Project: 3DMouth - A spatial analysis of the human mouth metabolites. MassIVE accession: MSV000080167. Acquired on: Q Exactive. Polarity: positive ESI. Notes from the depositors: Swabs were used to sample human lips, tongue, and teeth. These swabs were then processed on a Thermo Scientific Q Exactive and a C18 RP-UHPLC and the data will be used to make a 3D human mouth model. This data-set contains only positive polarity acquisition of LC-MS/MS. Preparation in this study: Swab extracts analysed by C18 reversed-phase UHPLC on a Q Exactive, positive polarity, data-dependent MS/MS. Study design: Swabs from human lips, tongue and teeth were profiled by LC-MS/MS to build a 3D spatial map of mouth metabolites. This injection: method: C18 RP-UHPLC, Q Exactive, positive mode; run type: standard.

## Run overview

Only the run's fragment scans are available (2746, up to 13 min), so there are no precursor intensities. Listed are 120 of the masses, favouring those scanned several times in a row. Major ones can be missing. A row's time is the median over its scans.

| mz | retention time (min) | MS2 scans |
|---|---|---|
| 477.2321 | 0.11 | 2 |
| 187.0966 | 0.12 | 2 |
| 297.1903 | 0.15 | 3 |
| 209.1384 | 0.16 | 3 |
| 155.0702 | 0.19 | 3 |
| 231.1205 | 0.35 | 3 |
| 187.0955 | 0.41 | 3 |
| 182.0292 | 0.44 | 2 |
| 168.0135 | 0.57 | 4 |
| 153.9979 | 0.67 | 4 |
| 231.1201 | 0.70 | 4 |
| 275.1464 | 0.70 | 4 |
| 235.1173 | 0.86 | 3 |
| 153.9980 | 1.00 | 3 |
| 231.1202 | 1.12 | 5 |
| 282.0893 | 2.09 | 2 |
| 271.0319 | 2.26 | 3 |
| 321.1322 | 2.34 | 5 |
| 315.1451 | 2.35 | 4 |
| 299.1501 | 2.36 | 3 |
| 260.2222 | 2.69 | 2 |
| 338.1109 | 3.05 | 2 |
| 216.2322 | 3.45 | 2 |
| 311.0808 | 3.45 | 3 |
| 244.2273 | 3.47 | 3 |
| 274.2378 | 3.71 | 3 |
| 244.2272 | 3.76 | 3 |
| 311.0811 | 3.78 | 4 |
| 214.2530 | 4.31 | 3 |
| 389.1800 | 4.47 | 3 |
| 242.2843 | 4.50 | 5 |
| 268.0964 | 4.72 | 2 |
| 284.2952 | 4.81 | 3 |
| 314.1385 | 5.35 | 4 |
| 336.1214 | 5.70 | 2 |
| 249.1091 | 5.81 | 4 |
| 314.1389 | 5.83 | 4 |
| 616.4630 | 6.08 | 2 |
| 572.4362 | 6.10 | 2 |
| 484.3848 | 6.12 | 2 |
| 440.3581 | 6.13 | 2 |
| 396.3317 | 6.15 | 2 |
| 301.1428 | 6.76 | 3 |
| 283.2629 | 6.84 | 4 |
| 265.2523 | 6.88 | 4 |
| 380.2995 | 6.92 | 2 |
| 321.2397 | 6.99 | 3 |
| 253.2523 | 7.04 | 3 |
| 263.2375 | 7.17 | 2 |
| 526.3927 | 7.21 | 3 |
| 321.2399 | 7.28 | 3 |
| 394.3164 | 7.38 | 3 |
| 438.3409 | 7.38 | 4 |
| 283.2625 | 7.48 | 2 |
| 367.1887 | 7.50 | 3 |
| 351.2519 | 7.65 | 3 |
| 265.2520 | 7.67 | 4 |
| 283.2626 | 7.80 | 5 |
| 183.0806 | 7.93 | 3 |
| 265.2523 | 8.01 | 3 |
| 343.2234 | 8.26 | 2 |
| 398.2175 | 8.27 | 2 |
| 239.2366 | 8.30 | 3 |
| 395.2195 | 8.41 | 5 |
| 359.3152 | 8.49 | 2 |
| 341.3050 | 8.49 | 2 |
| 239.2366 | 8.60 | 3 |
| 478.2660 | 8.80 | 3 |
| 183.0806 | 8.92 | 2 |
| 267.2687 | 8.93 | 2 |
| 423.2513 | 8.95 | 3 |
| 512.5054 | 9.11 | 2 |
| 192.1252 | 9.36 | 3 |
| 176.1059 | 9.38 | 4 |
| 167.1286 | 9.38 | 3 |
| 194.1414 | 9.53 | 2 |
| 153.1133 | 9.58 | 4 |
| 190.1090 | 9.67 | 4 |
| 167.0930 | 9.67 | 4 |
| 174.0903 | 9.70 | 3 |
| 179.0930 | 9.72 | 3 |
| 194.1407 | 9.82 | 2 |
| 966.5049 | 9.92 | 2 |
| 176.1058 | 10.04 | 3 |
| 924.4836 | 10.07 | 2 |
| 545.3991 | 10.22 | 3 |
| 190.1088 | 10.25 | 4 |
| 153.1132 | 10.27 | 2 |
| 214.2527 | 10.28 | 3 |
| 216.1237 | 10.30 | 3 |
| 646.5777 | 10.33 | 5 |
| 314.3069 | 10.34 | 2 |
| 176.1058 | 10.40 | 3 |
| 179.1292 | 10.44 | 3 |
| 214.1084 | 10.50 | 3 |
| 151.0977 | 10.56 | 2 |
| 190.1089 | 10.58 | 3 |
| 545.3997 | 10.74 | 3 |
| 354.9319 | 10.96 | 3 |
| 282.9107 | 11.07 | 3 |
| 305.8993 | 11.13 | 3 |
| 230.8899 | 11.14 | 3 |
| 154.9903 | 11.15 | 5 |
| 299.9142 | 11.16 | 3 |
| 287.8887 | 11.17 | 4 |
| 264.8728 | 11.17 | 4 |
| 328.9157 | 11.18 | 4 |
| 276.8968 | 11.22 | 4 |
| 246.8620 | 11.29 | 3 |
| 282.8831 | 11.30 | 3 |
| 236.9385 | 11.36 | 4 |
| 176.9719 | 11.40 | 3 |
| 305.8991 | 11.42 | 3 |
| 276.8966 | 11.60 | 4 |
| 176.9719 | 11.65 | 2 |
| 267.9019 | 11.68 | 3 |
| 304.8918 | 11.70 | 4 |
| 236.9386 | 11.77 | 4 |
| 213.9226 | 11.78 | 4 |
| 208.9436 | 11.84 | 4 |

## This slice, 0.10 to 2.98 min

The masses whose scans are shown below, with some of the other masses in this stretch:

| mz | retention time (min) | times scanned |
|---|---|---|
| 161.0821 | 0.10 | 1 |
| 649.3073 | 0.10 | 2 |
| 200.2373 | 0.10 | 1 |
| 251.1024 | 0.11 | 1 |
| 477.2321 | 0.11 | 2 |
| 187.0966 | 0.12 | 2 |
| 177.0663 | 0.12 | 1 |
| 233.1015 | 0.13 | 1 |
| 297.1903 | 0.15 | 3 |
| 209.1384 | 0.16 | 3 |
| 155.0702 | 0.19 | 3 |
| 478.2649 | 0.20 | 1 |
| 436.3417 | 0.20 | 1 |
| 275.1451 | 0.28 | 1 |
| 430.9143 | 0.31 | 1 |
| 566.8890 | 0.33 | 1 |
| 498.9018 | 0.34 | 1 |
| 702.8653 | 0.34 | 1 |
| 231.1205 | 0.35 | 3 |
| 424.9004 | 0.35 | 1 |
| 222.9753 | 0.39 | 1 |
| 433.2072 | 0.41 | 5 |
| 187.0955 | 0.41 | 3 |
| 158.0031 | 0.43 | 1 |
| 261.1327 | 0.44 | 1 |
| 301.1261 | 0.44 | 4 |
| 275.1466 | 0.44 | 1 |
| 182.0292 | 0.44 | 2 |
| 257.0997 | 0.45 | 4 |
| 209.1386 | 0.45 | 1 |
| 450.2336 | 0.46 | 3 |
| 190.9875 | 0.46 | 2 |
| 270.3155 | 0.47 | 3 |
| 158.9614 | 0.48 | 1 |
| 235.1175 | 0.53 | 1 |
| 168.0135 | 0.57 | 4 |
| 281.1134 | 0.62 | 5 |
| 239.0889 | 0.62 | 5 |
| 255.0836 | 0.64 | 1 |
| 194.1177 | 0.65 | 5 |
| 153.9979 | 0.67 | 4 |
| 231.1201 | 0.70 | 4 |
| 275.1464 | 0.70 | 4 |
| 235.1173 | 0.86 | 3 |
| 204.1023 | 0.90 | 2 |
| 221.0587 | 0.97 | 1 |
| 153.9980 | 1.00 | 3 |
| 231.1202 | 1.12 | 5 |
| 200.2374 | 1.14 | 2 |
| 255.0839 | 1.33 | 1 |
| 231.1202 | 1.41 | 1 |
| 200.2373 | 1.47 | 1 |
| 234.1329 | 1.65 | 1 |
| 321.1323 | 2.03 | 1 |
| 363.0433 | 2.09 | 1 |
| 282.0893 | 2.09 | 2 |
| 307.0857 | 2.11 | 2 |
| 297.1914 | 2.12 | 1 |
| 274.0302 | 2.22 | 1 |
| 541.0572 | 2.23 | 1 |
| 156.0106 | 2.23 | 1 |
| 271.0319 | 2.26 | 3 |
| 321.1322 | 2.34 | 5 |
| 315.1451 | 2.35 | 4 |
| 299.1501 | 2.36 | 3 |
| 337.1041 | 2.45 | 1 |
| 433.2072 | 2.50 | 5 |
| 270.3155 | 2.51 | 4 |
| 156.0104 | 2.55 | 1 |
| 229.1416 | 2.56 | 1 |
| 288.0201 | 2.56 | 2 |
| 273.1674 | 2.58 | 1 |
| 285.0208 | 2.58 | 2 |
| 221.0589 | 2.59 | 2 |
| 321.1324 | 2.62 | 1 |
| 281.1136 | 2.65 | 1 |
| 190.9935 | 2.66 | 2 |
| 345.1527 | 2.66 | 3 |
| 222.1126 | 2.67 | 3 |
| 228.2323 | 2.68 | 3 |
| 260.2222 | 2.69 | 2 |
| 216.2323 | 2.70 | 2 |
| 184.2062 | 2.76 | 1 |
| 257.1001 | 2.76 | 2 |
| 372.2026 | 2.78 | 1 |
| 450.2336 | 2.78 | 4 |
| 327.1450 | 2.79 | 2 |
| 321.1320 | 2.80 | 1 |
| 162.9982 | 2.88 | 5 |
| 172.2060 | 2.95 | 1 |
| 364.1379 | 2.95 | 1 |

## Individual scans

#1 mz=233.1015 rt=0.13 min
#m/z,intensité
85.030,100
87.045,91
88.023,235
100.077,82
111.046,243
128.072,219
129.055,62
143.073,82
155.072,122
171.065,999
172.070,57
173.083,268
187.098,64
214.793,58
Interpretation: Best ion formula, uncertain: C10H17O6+. Confidence 0.77.
Peak formulas, by exact mass:
- 187.098: C9H15O4+
- 173.083: C8H13O4+
- 171.065: C8H11O4+
- 155.072: C8H11O3+
- 129.055: C6H9O3+
- 111.046: C6H7O2+
- 87.045: C4H7O2+
- 85.030: C4H5O2+

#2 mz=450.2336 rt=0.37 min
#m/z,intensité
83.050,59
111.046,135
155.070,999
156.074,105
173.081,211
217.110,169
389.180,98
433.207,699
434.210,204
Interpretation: Likely 1,4,7,14,17,20-hexaoxacyclohexacosane-8,13,21,26-tetrone, O=C1CCCCC(=O)OCCOCCOC(=O)CCCCC(=O)OCCOCCO1 (C20H32O10, [M+NH4]+). Confidence 0.74. Class: Carboxylic acids and derivatives.
Chance of each structure for C20H32O10 [M+NH4]+:
- 0.74 1,4,7,14,17,20-hexaoxacyclohexacosane-8,13,21,26-tetrone, O=C1CCCCC(=O)OCCOCCOC(=O)CCCCC(=O)OCCOCCO1
- 0.26 not listed
Peak formulas, by exact mass:
- 433.207: C20H33O10+
- 389.180: C18H29O9+
- 173.081: C8H13O4+
- 155.070: C8H11O3+
- 111.046: C6H7O2+
- 83.050: C5H7O+

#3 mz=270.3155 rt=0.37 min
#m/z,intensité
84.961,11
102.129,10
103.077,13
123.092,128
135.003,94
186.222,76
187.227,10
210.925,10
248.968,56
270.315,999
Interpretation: Best ion formula, uncertain: C18H40N+. A better scan would help confirm this.

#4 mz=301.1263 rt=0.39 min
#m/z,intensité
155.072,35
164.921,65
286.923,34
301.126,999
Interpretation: Best ion formula, uncertain: C12H22NaO7+. A better scan would help confirm this.

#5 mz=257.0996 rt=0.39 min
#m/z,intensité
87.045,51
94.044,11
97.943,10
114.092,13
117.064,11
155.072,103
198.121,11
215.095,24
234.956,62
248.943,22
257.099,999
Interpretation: Tentatively Triethylene glycol diacetate, CC(=O)OCCOCCOCCOC(C)=O (C10H18O6, [M+Na]+).

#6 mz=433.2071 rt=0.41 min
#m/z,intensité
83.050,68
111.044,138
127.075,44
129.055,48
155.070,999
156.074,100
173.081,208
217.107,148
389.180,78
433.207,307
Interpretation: Tentatively 1,4,7,14,17,20-hexaoxacyclohexacosane-8,13,21,26-tetrone, O=C1CCCCC(=O)OCCOCCOC(=O)CCCCC(=O)OCCOCCO1 (C20H32O10, [M+H]+). Confidence 0.67. Class: Carboxylic acids and derivatives.
Chance of each structure for C20H32O10 [M+H]+:
- 0.67 1,4,7,14,17,20-hexaoxacyclohexacosane-8,13,21,26-tetrone, O=C1CCCCC(=O)OCCOCCOC(=O)CCCCC(=O)OCCOCCO1
- 0.33 not listed
Peak formulas, by exact mass:
- 433.207: C20H33O10+ precursor
- 389.180: C18H29O9+
- 217.107: C10H17O5+
- 173.081: C8H13O4+
- 155.070: C8H11O3+
- 129.055: C6H9O3+
- 127.075: C7H11O2+
- 111.044: C6H7O2+
- 83.050: C5H7O+

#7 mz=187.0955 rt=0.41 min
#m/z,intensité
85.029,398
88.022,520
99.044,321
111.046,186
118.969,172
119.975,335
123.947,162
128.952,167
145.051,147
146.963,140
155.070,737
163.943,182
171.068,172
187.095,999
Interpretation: Best ion formula, uncertain: C9H15O4+. Confidence 0.59.
Peak formulas, by exact mass:
- 187.095: C9H15O4+ precursor
- 171.068: C8H11O4+
- 155.070: C8H11O3+
- 145.051: C6H9O4+
- 111.046: C6H7O2+
- 99.044: C5H7O2+
- 85.029: C4H5O2+

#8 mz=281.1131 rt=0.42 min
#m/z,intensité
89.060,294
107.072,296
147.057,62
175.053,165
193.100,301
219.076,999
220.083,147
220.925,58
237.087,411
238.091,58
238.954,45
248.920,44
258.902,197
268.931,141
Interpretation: Best ion formula, uncertain: C13H17N2O5+. A better scan would help confirm this. Confidence 0.72.
Chance of each structure for C13H18N2O6 [M+H-H2O]+:
- 0.16 Cc1ccc(NC(=O)OCCO)cc1NC(=O)OCCO
- 0.84 not listed
Peak formulas, by exact mass:
- 237.087: C11H13N2O4+
- 219.076: C11H11N2O3+
- 175.053: C9H7N2O2+
- 147.057: C8H7N2O+
- 107.072: C4H11O3+
- 89.060: C4H9O2+

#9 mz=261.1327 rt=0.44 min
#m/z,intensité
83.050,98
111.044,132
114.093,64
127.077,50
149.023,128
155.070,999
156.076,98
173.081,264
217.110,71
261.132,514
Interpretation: Reads as magnesium adduct ion (MgC12H19N3O2+). Confidence 0.65.

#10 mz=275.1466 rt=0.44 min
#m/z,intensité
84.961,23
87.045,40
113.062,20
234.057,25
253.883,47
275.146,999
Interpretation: Best ion formula, uncertain: C11H24NaO6+. Another ion of the same compound would help confirm this.

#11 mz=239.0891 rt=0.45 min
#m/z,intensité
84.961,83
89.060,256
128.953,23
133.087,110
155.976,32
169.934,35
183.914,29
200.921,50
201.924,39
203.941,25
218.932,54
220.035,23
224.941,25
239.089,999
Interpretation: Likely inorganic or metal-containing ion. A better scan would help confirm this. Confidence 0.78.

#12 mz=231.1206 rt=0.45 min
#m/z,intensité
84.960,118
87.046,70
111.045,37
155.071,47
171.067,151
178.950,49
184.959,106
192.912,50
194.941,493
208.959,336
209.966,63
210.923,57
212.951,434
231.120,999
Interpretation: Best ion formula, uncertain: C9H20NaO5+. A better scan would help confirm this. Much of the strong signal is not assigned to this ion.

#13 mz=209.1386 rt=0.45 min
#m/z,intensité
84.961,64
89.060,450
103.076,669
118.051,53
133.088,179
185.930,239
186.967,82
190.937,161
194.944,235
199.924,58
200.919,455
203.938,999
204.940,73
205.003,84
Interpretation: Composition C9H21O5+; not identified further. Much of the strong signal is not assigned to this ion.

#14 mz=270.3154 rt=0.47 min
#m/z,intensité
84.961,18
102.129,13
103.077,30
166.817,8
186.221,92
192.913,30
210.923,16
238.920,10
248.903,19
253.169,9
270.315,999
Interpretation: Best ion formula, uncertain: C18H40N+.

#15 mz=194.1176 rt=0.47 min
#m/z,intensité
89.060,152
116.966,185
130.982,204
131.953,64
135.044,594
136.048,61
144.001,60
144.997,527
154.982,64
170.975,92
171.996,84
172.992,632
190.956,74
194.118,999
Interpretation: Best ion formula, uncertain: C11H16NO2+.

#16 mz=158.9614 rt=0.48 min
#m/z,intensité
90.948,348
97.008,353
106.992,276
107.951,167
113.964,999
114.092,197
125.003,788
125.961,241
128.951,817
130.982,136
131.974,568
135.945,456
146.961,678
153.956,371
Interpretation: Likely salt cluster ion. Confidence 0.80.

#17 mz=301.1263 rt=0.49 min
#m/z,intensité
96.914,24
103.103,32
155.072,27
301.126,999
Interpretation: Best ion formula, uncertain: C10H17N6O5+. Another ion of the same compound would help confirm this.

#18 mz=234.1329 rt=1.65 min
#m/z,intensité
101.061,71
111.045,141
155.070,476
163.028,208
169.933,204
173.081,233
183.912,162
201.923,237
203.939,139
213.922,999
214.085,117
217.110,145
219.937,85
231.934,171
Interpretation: Best ion formula, uncertain: C10H20NO5+. Much of the strong signal is not assigned to this ion.

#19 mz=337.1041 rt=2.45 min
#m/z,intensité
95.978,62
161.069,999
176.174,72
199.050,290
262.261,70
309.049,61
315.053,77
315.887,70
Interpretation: Ranked ion formulas (unconfirmed): C15H17N2O7+ 0.31. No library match.

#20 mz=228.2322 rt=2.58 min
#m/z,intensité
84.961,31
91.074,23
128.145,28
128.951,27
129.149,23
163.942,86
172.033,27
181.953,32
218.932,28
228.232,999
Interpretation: Best ion formula, uncertain: C14H30NO+. A better scan would help confirm this.

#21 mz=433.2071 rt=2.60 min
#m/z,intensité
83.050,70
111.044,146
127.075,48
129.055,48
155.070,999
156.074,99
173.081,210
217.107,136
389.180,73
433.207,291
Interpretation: Tentatively 1,4,7,14,17,20-hexaoxacyclohexacosane-8,13,21,26-tetrone, O=C1CCCCC(=O)OCCOCCOC(=O)CCCCC(=O)OCCOCCO1 (C20H32O10, [M+H]+). Confidence 0.67. Class: Carboxylic acids and derivatives.
Chance of each structure for C20H32O10 [M+H]+:
- 0.67 1,4,7,14,17,20-hexaoxacyclohexacosane-8,13,21,26-tetrone, O=C1CCCCC(=O)OCCOCCOC(=O)CCCCC(=O)OCCOCCO1
- 0.33 not listed
Peak formulas, by exact mass:
- 433.207: C20H33O10+ precursor
- 389.180: C18H29O9+
- 217.107: C10H17O5+
- 173.081: C8H13O4+
- 155.070: C8H11O3+
- 129.055: C6H9O3+
- 127.075: C7H11O2+
- 111.044: C6H7O2+
- 83.050: C5H7O+

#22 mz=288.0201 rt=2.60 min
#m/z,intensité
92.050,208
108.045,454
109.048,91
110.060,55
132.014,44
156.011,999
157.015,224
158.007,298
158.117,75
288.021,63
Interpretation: Tentatively Cc1onc(NS(=O)(=O)c2ccc(N)cc2)c1Cl (C10H10ClN3O3S, [M+H]+). Confidence 0.67.
Chance of each structure for C10H10ClN3O3S [M+H]+:
- 0.67 Cc1onc(NS(=O)(=O)c2ccc(N)cc2)c1Cl
- 0.33 not listed
Peak formulas, by exact mass:
- 288.021: C10H11ClN3O3S+ precursor
- 156.011: C6H6NO2S+
- 110.060: C6H8NO+
- 108.045: C6H6NO+
- 92.050: C6H6N+

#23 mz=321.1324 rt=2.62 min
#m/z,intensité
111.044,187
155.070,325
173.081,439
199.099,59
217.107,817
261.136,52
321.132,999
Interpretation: Ranked ion formulas (unconfirmed): C17H21O6+ 0.52; C15H22NaO6+ 0.09. If right, neutral C17H20O6, [M+H]+. If C17H21O6+: assigned product ions: 217.107 C10H17O5+, 199.099 C10H15O4+, 173.081 C8H13O4+, 155.070 C8H11O3+, 111.044 C6H7O2+. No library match.

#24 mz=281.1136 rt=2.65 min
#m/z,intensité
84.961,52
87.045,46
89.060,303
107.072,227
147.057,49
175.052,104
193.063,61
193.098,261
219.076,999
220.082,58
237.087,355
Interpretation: Ranked ion formulas (unconfirmed): C13H17N2O5+ 0.71. If right, neutral C13H16N2O5, [M+H]+. If C13H17N2O5+: assigned product ions: 237.087 C11H13N2O4+, 219.076 C11H11N2O3+, 193.098 C10H13N2O2+, 193.063 C9H9N2O3+, 175.052 C9H7N2O2+, 147.057 C8H7N2O+, 107.072 C4H11O3+, 89.060 C4H9O2+, 87.045 C4H7O2+. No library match.

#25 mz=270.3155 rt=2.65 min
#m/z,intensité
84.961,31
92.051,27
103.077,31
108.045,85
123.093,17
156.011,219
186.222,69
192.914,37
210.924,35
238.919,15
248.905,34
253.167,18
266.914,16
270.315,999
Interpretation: Best ion formula, uncertain: C18H40N+.

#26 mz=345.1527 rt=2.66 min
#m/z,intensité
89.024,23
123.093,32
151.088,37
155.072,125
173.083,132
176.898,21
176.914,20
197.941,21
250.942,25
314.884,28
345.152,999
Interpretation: Best ion formula, uncertain: C14H26NaO8+. A better scan would help confirm this.

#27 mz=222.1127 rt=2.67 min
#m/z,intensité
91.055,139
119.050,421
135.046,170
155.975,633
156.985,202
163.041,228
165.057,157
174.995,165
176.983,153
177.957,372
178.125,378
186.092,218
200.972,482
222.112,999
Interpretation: Composition C12H16NO3+; not identified further.

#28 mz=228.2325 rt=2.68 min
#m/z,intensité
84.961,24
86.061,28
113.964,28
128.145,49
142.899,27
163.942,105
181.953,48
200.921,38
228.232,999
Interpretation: Best ion formula, uncertain: C14H30NO+. A better scan would help confirm this.

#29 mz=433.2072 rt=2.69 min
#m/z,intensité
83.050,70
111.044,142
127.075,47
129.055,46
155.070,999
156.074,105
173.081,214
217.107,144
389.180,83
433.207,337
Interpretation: Tentatively 1,4,7,14,17,20-hexaoxacyclohexacosane-8,13,21,26-tetrone, O=C1CCCCC(=O)OCCOCCOC(=O)CCCCC(=O)OCCOCCO1 (C20H32O10, [M+H]+). Confidence 0.67. Class: Carboxylic acids and derivatives.
Chance of each structure for C20H32O10 [M+H]+:
- 0.67 1,4,7,14,17,20-hexaoxacyclohexacosane-8,13,21,26-tetrone, O=C1CCCCC(=O)OCCOCCOC(=O)CCCCC(=O)OCCOCCO1
- 0.33 not listed
Peak formulas, by exact mass:
- 433.207: C20H33O10+ precursor
- 389.180: C18H29O9+
- 217.107: C10H17O5+
- 173.081: C8H13O4+
- 155.070: C8H11O3+
- 129.055: C6H9O3+
- 127.075: C7H11O2+
- 111.044: C6H7O2+
- 83.050: C5H7O+

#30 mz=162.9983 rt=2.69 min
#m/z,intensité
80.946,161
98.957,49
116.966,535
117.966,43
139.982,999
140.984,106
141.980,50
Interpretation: Likely inorganic or metal-containing ion. Confidence 0.80.

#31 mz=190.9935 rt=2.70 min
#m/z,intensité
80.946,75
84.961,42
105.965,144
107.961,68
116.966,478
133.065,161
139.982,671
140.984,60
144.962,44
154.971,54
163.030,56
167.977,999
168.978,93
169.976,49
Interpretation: Likely inorganic or metal-containing ion. Confidence 0.80.

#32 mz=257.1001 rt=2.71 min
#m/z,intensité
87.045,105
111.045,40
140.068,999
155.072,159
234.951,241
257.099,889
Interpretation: Composition C10H18NaO6+; not identified further. Another ion of the same compound would help confirm this. Much of the strong signal is not assigned to this ion.

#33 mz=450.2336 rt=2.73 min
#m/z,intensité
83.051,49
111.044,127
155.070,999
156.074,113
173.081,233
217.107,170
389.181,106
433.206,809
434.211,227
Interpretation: Likely 1,4,7,14,17,20-hexaoxacyclohexacosane-8,13,21,26-tetrone, O=C1CCCCC(=O)OCCOCCOC(=O)CCCCC(=O)OCCOCCO1 (C20H32O10, [M+NH4]+). Confidence 0.74. Class: Carboxylic acids and derivatives.
Chance of each structure for C20H32O10 [M+NH4]+:
- 0.74 1,4,7,14,17,20-hexaoxacyclohexacosane-8,13,21,26-tetrone, O=C1CCCCC(=O)OCCOCCOC(=O)CCCCC(=O)OCCOCCO1
- 0.26 not listed
Peak formulas, by exact mass:
- 433.206: C20H33O10+
- 389.181: C18H29O9+
- 217.107: C10H17O5+
- 173.081: C8H13O4+
- 155.070: C8H11O3+
- 111.044: C6H7O2+
- 83.051: C5H7O+

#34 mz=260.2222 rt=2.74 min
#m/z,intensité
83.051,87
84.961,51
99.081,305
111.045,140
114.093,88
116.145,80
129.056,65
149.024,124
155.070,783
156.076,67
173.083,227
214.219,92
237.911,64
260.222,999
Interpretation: Low-mass fragments fit 116.145 C7H18N+. No formula scored well. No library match.

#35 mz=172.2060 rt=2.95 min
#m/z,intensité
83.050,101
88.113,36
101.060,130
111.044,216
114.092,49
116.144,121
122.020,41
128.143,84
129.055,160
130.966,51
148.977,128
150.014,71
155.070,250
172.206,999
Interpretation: Best ion formula, uncertain: C11H26N+. The call may need more than this one scan.

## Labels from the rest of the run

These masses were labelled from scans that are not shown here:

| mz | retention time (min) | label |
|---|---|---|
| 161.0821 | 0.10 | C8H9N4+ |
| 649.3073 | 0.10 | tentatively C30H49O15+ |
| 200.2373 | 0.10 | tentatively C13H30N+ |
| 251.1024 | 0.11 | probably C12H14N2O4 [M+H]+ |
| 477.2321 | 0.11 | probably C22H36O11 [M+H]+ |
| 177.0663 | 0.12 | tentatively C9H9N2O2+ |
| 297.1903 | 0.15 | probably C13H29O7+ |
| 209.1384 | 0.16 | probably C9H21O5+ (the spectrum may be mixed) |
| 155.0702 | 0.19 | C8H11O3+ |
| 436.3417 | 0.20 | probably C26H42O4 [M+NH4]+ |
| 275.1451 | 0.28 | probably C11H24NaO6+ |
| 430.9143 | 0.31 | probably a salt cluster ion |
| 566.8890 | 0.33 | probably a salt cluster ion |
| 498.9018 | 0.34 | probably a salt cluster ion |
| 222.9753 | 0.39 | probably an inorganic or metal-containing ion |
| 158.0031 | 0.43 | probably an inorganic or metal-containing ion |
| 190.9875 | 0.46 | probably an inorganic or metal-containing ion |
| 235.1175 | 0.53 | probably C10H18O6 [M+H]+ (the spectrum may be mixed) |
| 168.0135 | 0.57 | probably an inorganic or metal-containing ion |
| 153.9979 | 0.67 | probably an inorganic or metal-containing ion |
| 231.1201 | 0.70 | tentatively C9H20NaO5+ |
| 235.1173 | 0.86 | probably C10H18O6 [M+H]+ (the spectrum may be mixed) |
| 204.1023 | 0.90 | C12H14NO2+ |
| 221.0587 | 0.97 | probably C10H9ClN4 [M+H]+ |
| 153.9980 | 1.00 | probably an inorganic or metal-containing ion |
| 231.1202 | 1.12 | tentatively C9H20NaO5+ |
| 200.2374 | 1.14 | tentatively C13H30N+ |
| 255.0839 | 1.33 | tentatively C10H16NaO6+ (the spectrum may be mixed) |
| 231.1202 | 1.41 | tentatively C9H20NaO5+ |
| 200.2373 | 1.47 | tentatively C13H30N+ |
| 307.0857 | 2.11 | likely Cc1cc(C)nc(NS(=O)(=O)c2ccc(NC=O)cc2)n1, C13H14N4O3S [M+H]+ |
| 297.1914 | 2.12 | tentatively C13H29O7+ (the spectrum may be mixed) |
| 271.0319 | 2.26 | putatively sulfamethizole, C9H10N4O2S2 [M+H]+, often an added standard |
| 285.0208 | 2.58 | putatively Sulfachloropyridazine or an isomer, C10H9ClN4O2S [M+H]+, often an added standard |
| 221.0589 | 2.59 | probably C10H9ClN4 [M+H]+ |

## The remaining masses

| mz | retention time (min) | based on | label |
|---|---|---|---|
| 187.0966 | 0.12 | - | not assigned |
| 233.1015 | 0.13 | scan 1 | tentatively C10H17O6+ |
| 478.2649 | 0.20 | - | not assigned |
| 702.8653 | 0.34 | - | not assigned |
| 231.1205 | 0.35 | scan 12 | tentatively C9H20NaO5+ (the spectrum may be mixed) |
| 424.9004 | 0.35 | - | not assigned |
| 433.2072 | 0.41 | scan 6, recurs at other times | tentatively 1,4,7,14,17,20-hexaoxacyclohexacosane-8,13,21,26-tetrone, C20H32O10 [M+H]+, usually a lab contaminant (perhaps background, or a peak's tail) |
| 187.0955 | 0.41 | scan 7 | tentatively C9H15O4+ |
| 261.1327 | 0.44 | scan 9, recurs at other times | probably a magnesium adduct ion (perhaps background, or a peak's tail) |
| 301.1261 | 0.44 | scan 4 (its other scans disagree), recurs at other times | tentatively C12H22NaO7+ (perhaps background, or a peak's tail) |
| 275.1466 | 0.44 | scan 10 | tentatively C11H24NaO6+ |
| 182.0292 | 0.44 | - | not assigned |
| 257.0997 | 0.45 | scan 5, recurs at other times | tentatively Triethylene glycol diacetate, C10H18O6 [M+Na]+, usually a lab contaminant (perhaps background, or a peak's tail) |
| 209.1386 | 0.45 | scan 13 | probably C9H21O5+ (the spectrum may be mixed) |
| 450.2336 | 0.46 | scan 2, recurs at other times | likely 1,4,7,14,17,20-hexaoxacyclohexacosane-8,13,21,26-tetrone, C20H32O10 [M+NH4]+, usually a lab contaminant (perhaps background, or a peak's tail) |
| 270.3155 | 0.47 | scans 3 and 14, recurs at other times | tentatively C18H40N+ (perhaps background, or a peak's tail) |
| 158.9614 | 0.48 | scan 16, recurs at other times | probably a salt cluster ion (perhaps background, or a peak's tail) |
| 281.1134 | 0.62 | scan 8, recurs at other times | tentatively C13H17N2O5+ (perhaps background, or a peak's tail) |
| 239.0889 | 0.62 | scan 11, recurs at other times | probably an inorganic or metal-containing ion (perhaps background, or a peak's tail) |
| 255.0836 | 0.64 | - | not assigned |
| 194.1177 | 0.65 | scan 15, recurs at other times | tentatively C11H16NO2+ (perhaps background, or a peak's tail) |
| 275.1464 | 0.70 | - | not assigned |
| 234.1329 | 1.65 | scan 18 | tentatively C10H20NO5+ (the spectrum may be mixed) |
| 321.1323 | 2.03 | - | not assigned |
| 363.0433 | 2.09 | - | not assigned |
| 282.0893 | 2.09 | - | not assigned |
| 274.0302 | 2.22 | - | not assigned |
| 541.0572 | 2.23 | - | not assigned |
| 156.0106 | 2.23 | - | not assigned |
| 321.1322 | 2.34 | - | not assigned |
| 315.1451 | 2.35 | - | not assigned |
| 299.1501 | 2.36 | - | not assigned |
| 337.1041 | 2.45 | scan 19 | not assigned |
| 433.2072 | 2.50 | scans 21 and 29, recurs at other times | tentatively 1,4,7,14,17,20-hexaoxacyclohexacosane-8,13,21,26-tetrone, C20H32O10 [M+H]+, usually a lab contaminant (perhaps background, or a peak's tail) |
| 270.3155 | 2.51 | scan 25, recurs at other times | tentatively C18H40N+ (perhaps background, or a peak's tail) |
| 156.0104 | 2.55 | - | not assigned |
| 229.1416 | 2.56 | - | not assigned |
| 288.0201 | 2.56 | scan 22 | tentatively Cc1onc(NS(=O)(=O)c2ccc(N)cc2)c1Cl, C10H10ClN3O3S [M+H]+, often an added standard |
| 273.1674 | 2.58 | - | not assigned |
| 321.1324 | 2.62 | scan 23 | not assigned |
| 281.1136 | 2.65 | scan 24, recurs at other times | not assigned (perhaps background, or a peak's tail) |
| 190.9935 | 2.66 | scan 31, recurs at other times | probably an inorganic or metal-containing ion (perhaps background, or a peak's tail) |
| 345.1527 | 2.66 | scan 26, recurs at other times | tentatively C14H26NaO8+ (perhaps background, or a peak's tail) |
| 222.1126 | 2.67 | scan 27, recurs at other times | probably C12H16NO3+ (perhaps background, or a peak's tail) |
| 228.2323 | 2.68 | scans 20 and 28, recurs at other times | tentatively C14H30NO+ (perhaps background, or a peak's tail) |
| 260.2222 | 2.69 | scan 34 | not assigned |
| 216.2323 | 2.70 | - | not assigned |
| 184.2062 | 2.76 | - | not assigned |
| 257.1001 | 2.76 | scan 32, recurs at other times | probably C10H18NaO6+ (the spectrum may be mixed) (perhaps background, or a peak's tail) |
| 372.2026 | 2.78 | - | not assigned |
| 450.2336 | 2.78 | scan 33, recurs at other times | likely 1,4,7,14,17,20-hexaoxacyclohexacosane-8,13,21,26-tetrone, C20H32O10 [M+NH4]+, usually a lab contaminant (perhaps background, or a peak's tail) |
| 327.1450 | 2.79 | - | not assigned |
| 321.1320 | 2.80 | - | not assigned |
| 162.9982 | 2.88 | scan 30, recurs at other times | probably an inorganic or metal-containing ion (perhaps background, or a peak's tail) |
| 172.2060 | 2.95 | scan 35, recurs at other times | tentatively C11H26N+ (perhaps background, or a peak's tail) |
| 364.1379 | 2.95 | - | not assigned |